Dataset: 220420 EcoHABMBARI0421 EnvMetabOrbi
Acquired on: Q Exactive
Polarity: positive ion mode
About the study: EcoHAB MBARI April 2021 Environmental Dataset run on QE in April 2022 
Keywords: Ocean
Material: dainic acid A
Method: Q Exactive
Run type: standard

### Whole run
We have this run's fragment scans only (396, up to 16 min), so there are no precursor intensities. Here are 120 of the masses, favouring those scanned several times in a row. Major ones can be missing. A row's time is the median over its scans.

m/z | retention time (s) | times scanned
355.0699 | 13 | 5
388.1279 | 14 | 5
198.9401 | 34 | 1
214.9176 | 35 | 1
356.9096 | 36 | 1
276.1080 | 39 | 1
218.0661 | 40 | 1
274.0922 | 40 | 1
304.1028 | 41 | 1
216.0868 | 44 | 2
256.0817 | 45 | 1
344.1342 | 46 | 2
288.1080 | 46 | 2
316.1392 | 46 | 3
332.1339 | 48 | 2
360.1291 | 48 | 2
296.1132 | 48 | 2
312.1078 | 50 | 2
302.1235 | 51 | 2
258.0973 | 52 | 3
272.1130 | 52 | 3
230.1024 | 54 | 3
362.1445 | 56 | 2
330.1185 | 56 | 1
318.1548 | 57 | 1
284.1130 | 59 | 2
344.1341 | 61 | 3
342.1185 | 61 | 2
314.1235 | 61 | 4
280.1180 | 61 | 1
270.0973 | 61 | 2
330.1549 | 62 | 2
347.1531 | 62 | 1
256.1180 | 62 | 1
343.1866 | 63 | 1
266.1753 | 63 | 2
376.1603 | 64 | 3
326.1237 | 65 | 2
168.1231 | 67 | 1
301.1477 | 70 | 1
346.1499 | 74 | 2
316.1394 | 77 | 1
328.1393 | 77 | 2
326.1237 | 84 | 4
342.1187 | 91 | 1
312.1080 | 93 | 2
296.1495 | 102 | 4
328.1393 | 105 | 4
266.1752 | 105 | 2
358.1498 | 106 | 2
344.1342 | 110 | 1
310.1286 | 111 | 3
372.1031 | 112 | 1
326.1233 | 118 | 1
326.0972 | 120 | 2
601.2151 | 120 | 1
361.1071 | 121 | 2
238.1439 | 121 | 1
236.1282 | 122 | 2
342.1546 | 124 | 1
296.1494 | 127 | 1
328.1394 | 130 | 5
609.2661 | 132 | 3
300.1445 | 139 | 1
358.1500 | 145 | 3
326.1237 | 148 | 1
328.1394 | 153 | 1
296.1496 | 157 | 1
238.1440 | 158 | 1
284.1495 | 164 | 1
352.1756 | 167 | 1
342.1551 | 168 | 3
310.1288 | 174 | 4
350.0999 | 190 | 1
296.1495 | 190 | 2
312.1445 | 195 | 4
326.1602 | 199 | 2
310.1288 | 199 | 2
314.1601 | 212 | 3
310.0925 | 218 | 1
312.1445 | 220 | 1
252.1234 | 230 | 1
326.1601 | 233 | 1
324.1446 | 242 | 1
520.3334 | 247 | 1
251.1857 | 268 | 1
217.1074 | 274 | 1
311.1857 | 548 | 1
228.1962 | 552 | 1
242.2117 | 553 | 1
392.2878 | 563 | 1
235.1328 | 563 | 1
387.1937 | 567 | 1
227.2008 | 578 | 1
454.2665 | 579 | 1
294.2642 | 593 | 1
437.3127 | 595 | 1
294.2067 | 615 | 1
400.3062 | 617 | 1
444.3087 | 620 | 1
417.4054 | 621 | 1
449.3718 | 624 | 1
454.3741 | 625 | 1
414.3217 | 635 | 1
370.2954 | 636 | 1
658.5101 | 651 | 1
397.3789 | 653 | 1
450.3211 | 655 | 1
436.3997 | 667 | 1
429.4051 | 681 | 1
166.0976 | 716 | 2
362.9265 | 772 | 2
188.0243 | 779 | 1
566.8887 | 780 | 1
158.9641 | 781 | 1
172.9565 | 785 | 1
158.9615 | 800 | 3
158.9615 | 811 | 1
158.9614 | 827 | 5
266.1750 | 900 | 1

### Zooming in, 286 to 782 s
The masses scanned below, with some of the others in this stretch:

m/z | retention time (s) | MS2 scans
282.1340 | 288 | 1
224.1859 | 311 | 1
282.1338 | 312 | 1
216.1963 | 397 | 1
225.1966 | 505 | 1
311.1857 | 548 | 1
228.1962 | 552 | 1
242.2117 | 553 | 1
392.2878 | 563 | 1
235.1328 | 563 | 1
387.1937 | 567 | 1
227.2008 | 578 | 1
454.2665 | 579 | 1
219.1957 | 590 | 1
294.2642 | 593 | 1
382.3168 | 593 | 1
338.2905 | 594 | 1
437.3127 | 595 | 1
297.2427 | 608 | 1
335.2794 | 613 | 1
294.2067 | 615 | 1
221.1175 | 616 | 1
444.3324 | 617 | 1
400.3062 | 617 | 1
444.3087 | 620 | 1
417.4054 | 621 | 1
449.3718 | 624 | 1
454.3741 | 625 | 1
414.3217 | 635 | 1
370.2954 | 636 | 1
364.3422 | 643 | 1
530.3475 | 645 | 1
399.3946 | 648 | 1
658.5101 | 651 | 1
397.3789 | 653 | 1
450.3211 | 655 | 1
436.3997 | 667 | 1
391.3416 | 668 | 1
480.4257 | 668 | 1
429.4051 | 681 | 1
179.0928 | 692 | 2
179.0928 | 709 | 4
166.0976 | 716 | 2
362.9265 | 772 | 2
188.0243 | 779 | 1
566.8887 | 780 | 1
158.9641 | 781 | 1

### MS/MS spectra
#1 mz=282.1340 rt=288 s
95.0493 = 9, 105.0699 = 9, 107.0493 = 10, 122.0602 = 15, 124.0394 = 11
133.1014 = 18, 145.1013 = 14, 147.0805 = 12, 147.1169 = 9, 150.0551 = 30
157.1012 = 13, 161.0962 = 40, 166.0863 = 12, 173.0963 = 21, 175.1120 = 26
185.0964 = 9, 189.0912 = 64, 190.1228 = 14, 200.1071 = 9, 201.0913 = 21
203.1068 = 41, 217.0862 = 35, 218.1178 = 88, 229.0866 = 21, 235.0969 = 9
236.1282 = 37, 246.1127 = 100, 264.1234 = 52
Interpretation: Ion C14H20NO5+, likely [M+H]+ of C14H19NO5; structure open.
Peak formulas, by exact mass: m/z 264.1234 C14H18NO4+; m/z 246.1127 C14H16NO3+; m/z 236.1282 C13H18NO3+; m/z 235.0969 C13H15O4+; m/z 229.0866 C14H13O3+; m/z 218.1178 C13H16NO2+; m/z 217.0862 C13H13O3+; m/z 203.1068 C13H15O2+; m/z 201.0913 C13H13O2+; m/z 200.1071 C13H14NO+; m/z 190.1228 C12H16NO+; m/z 189.0912 C12H13O2+; m/z 185.0964 C13H13O+; m/z 175.1120 C12H15O+; m/z 173.0963 C12H13O+; m/z 166.0863 C9H12NO2+; m/z 161.0962 C11H13O+; m/z 157.1012 C12H13+; m/z 150.0551 C8H8NO2+; m/z 147.1169 C11H15+; m/z 147.0805 C10H11O+; m/z 145.1013 C11H13+; m/z 133.1014 C10H13+; m/z 124.0394 C6H6NO2+; m/z 122.0602 C7H8NO+; m/z 107.0493 C7H7O+; m/z 105.0699 C8H9+; m/z 95.0493 C6H7O+

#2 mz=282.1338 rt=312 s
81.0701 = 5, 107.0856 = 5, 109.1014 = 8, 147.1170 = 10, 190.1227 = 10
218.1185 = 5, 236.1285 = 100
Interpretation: Ion C14H20NO5+, likely [M+H]+ of C14H19NO5; structure open.
Peak formulas, by exact mass: m/z 236.1285 C13H18NO3+; m/z 218.1185 C13H16NO2+; m/z 190.1227 C12H16NO+; m/z 147.1170 C11H15+; m/z 109.1014 C8H13+; m/z 107.0856 C8H11+; m/z 81.0701 C6H9+

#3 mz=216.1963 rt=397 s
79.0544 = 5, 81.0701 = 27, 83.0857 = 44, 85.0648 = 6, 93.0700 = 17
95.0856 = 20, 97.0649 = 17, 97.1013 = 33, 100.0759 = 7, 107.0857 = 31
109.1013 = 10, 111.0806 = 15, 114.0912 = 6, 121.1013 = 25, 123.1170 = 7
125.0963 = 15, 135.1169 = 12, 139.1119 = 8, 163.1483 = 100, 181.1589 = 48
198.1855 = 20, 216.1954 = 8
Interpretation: Ion formula C12H26NO2+; adduct and structure open.
Peak formulas, by exact mass: m/z 216.1954 C12H26NO2+ precursor; m/z 198.1855 C12H24NO+; m/z 181.1589 C12H21O+; m/z 163.1483 C12H19+; m/z 139.1119 C9H15O+; m/z 135.1169 C10H15+; m/z 123.1170 C9H15+; m/z 121.1013 C9H13+; m/z 114.0912 C6H12NO+; m/z 111.0806 C7H11O+; m/z 109.1013 C8H13+; m/z 107.0857 C8H11+; m/z 100.0759 C5H10NO+; m/z 97.1013 C7H13+; m/z 97.0649 C6H9O+; m/z 95.0856 C7H11+; m/z 93.0700 C7H9+; m/z 85.0648 C5H9O+; m/z 83.0857 C6H11+; m/z 81.0701 C6H9+; m/z 79.0544 C6H7+

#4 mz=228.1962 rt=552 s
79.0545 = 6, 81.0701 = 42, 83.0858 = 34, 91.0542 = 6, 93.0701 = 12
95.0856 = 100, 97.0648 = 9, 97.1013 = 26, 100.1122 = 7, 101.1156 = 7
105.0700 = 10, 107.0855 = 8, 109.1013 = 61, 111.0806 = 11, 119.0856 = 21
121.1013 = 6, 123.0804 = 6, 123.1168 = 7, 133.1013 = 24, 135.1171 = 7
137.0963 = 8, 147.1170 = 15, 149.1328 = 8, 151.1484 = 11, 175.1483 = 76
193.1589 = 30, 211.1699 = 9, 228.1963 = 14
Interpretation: Ion formula C13H26NO2+; adduct and structure open.
Peak formulas, by exact mass: m/z 228.1963 C13H26NO2+ precursor; m/z 211.1699 C13H23O2+; m/z 193.1589 C13H21O+; m/z 175.1483 C13H19+; m/z 151.1484 C11H19+; m/z 149.1328 C11H17+; m/z 147.1170 C11H15+; m/z 135.1171 C10H15+; m/z 133.1013 C10H13+; m/z 123.1168 C9H15+; m/z 123.0804 C8H11O+; m/z 121.1013 C9H13+; m/z 119.0856 C9H11+; m/z 111.0806 C7H11O+; m/z 109.1013 C8H13+; m/z 107.0855 C8H11+; m/z 105.0700 C8H9+; m/z 100.1122 C6H14N+; m/z 97.1013 C7H13+; m/z 97.0648 C6H9O+; m/z 95.0856 C7H11+; m/z 93.0701 C7H9+; m/z 91.0542 C7H7+; m/z 83.0858 C6H11+; m/z 81.0701 C6H9+; m/z 79.0545 C6H7+

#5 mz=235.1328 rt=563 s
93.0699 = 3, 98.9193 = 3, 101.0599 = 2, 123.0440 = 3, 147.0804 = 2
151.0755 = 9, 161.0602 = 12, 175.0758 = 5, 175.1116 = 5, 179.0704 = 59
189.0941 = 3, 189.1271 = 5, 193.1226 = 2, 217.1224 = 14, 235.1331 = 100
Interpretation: Ion formula C14H19O3+; adduct and structure open.
Peak formulas, by exact mass: m/z 235.1331 C14H19O3+ precursor; m/z 217.1224 C14H17O2+; m/z 193.1226 C12H17O2+; m/z 189.1271 C13H17O+; m/z 179.0704 C10H11O3+; m/z 175.1116 C12H15O+; m/z 175.0758 C11H11O2+; m/z 161.0602 C10H9O2+; m/z 151.0755 C9H11O2+; m/z 147.0804 C10H11O+; m/z 123.0440 C7H7O2+; m/z 101.0599 C5H9O2+; m/z 93.0699 C7H9+

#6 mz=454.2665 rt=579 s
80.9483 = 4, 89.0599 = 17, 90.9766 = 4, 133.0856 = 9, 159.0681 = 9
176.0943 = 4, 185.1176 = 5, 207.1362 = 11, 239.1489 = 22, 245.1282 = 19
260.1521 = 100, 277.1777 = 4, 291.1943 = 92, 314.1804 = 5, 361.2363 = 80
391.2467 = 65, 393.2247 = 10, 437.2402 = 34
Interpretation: Mass differences fit NH3 to 437.2402. Fragments with one fitting formula: 133.0856 C6H13O3+, 89.0599 C4H9O2+.

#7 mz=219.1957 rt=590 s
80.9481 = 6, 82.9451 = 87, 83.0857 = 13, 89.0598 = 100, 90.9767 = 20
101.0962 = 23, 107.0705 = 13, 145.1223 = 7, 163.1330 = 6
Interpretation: Tentatively 1-[2-(2-butoxyethoxy)ethoxy]butane, CCCCOCCOCCOCCCC (C12H26O3, [M+H]+).
Structure candidates for C12H26O3 [M+H]+, most likely first: 66% 1-[2-(2-butoxyethoxy)ethoxy]butane, CCCCOCCOCCOCCCC; 34% none of these
Peak formulas, by exact mass: m/z 163.1330 C8H19O3+; m/z 145.1223 C8H17O2+; m/z 107.0705 C4H11O3+; m/z 101.0962 C6H13O+; m/z 83.0857 C6H11+

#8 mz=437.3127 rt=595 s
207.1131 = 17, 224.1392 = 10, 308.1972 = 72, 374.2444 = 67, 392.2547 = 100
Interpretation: Ion formula probably C23H41N4O4+.
Peak formulas, by exact mass: m/z 392.2547 C21H34N3O4+; m/z 374.2444 C21H32N3O3+; m/z 308.1972 C16H26N3O3+; m/z 224.1392 C11H18N3O2+; m/z 207.1131 C11H15N2O2+

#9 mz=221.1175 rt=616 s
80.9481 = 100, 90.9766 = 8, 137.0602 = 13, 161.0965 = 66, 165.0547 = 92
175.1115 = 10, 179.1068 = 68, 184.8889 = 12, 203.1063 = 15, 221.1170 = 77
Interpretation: Ion C13H17O3+, likely [M+H]+ of C13H16O3; structure open.
Peak formulas, by exact mass: m/z 221.1170 C13H17O3+ precursor; m/z 203.1063 C13H15O2+; m/z 179.1068 C11H15O2+; m/z 175.1115 C12H15O+; m/z 165.0547 C9H9O3+; m/z 161.0965 C11H13O+; m/z 137.0602 C8H9O2+

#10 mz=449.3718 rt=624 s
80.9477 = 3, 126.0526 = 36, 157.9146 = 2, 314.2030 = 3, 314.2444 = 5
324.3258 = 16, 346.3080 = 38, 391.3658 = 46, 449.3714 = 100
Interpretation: [M+Na]+ of C25H50N2O3; a weak lead is carboxymethyl-dimethyl-[3-(octadecanoylamino)propyl]azanium, CCCCCCCCCCCCCCCCCC(=O)NCCC[N+](C)(C)CC(=O)[O-] or something close to it.
Peak formulas, by exact mass: m/z 449.3714 C25H50N2NaO3+ precursor; m/z 391.3658 C23H48N2NaO+; m/z 346.3080 C21H41NNaO+; m/z 324.3258 C21H42NO+; m/z 126.0526 C4H9NNaO2+

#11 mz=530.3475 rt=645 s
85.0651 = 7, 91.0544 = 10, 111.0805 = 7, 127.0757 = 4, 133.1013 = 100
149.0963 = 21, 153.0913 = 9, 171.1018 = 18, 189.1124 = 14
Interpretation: Ion C31H48NO6+, likely [M+NH4]+ of C31H44O6; structure open. Class: Benzene and substituted derivatives.
Peak formulas, by exact mass: m/z 189.1124 C9H17O4+; m/z 171.1018 C9H15O3+; m/z 153.0913 C9H13O2+; m/z 149.0963 C10H13O+; m/z 133.1013 C10H13+; m/z 127.0757 C7H11O2+; m/z 111.0805 C7H11O+; m/z 91.0544 C7H7+; m/z 85.0651 C5H9O+

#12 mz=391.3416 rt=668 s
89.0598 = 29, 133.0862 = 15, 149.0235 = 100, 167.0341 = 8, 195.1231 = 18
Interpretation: Ion formula C22H47O5+; adduct and structure open.

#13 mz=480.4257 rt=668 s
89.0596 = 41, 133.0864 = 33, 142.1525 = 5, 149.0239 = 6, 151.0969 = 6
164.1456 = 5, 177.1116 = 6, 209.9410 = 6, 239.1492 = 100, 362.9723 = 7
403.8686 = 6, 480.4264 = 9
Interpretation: [M+NH4]+ of C26H54O6; a weak lead is 2-[2-[2-[2-(2-hexadecoxyethoxy)ethoxy]ethoxy]ethoxy]ethanol, CCCCCCCCCCCCCCCCOCCOCCOCCOCCOCCO or something close to it.
Peak formulas, by exact mass: m/z 480.4264 C26H58NO6+ precursor; m/z 239.1492 C10H23O6+; m/z 151.0969 C6H15O4+

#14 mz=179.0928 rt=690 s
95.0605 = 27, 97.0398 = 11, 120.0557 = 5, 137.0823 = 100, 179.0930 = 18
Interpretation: Ion formula C8H11N4O+; adduct and structure open.
Peak formulas, by exact mass: m/z 179.0930 C8H11N4O+ precursor; m/z 137.0823 C6H9N4+; m/z 120.0557 C6H6N3+; m/z 97.0398 C4H5N2O+; m/z 95.0605 C5H7N2+

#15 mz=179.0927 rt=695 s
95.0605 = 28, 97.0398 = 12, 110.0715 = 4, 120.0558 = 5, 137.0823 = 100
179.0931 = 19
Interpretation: Ion formula C8H11N4O+; adduct and structure open.
Peak formulas, by exact mass: m/z 179.0931 C8H11N4O+ precursor; m/z 137.0823 C6H9N4+; m/z 120.0558 C6H6N3+; m/z 110.0715 C5H8N3+; m/z 97.0398 C4H5N2O+; m/z 95.0605 C5H7N2+

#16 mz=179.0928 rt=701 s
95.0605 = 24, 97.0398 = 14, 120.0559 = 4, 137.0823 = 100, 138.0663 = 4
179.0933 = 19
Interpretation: Ion formula C8H11N4O+; adduct and structure open.
Peak formulas, by exact mass: m/z 179.0933 C8H11N4O+ precursor; m/z 138.0663 C6H8N3O+; m/z 137.0823 C6H9N4+; m/z 120.0559 C6H6N3+; m/z 97.0398 C4H5N2O+; m/z 95.0605 C5H7N2+

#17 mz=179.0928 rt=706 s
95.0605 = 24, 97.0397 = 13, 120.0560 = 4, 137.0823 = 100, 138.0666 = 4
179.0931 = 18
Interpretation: Ion formula C8H11N4O+; adduct and structure open.
Peak formulas, by exact mass: m/z 179.0931 C8H11N4O+ precursor; m/z 138.0666 C6H8N3O+; m/z 137.0823 C6H9N4+; m/z 120.0560 C6H6N3+; m/z 97.0397 C4H5N2O+; m/z 95.0605 C5H7N2+

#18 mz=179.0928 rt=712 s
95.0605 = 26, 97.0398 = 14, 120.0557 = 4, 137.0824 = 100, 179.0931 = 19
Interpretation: Ion formula C8H11N4O+; adduct and structure open.
Peak formulas, by exact mass: m/z 179.0931 C8H11N4O+ precursor; m/z 137.0824 C6H9N4+; m/z 120.0557 C6H6N3+; m/z 97.0398 C4H5N2O+; m/z 95.0605 C5H7N2+

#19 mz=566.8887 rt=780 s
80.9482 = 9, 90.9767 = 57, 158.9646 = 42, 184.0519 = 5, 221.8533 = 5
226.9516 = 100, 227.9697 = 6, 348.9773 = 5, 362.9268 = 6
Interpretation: Likely salt cluster ion.

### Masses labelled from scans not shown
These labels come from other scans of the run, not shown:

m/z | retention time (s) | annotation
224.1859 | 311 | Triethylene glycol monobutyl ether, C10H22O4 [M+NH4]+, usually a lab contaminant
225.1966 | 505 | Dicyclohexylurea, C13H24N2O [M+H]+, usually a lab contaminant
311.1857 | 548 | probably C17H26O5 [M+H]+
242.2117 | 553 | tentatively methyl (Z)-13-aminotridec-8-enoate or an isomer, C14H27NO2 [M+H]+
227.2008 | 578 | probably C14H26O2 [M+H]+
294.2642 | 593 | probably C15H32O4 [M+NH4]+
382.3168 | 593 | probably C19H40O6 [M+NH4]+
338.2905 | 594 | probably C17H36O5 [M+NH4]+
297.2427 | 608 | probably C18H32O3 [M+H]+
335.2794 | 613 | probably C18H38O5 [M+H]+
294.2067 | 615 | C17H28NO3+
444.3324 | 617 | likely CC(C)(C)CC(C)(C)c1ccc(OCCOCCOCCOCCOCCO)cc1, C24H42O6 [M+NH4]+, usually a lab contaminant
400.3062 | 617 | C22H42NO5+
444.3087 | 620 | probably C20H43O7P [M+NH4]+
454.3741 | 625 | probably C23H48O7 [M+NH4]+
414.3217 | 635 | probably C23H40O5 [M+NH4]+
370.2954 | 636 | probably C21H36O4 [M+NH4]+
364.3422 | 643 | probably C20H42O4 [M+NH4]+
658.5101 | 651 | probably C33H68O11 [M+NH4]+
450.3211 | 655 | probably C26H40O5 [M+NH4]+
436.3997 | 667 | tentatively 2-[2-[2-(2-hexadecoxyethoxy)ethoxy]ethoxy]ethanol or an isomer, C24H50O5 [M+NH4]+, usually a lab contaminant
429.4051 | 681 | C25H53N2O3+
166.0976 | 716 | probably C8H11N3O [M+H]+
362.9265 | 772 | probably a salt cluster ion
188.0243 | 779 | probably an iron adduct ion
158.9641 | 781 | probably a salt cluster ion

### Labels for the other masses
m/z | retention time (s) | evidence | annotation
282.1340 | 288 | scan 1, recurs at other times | probably C14H19NO5 [M+H]+ (perhaps background, or a peak's tail)
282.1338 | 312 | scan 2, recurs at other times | probably C14H19NO5 [M+H]+ (perhaps background, or a peak's tail)
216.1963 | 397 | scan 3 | C12H26NO2+
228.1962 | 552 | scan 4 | C13H26NO2+
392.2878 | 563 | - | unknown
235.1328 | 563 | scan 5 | C14H19O3+
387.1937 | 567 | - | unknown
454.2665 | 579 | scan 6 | unknown
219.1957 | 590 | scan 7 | tentatively 1-[2-(2-butoxyethoxy)ethoxy]butane, C12H26O3 [M+H]+, usually a lab contaminant
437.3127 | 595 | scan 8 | tentatively C23H41N4O4+
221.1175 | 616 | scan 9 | probably C13H16O3 [M+H]+
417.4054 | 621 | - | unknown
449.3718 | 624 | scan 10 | tentatively carboxymethyl-dimethyl-[3-(octadecanoylamino)propyl]azanium or an isomer, C25H50N2O3 [M+Na]+, usually a lab contaminant
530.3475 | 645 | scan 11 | probably C31H44O6 [M+NH4]+
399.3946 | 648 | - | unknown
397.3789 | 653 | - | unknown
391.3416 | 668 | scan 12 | probably C22H47O5+
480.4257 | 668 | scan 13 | tentatively 2-[2-[2-[2-(2-hexadecoxyethoxy)ethoxy]ethoxy]ethoxy]ethanol or an isomer, C26H54O6 [M+NH4]+, usually a lab contaminant
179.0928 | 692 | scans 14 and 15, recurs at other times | C8H11N4O+ (perhaps background, or a peak's tail)
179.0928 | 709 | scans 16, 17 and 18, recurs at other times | C8H11N4O+ (perhaps background, or a peak's tail)
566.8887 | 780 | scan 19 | probably a salt cluster ion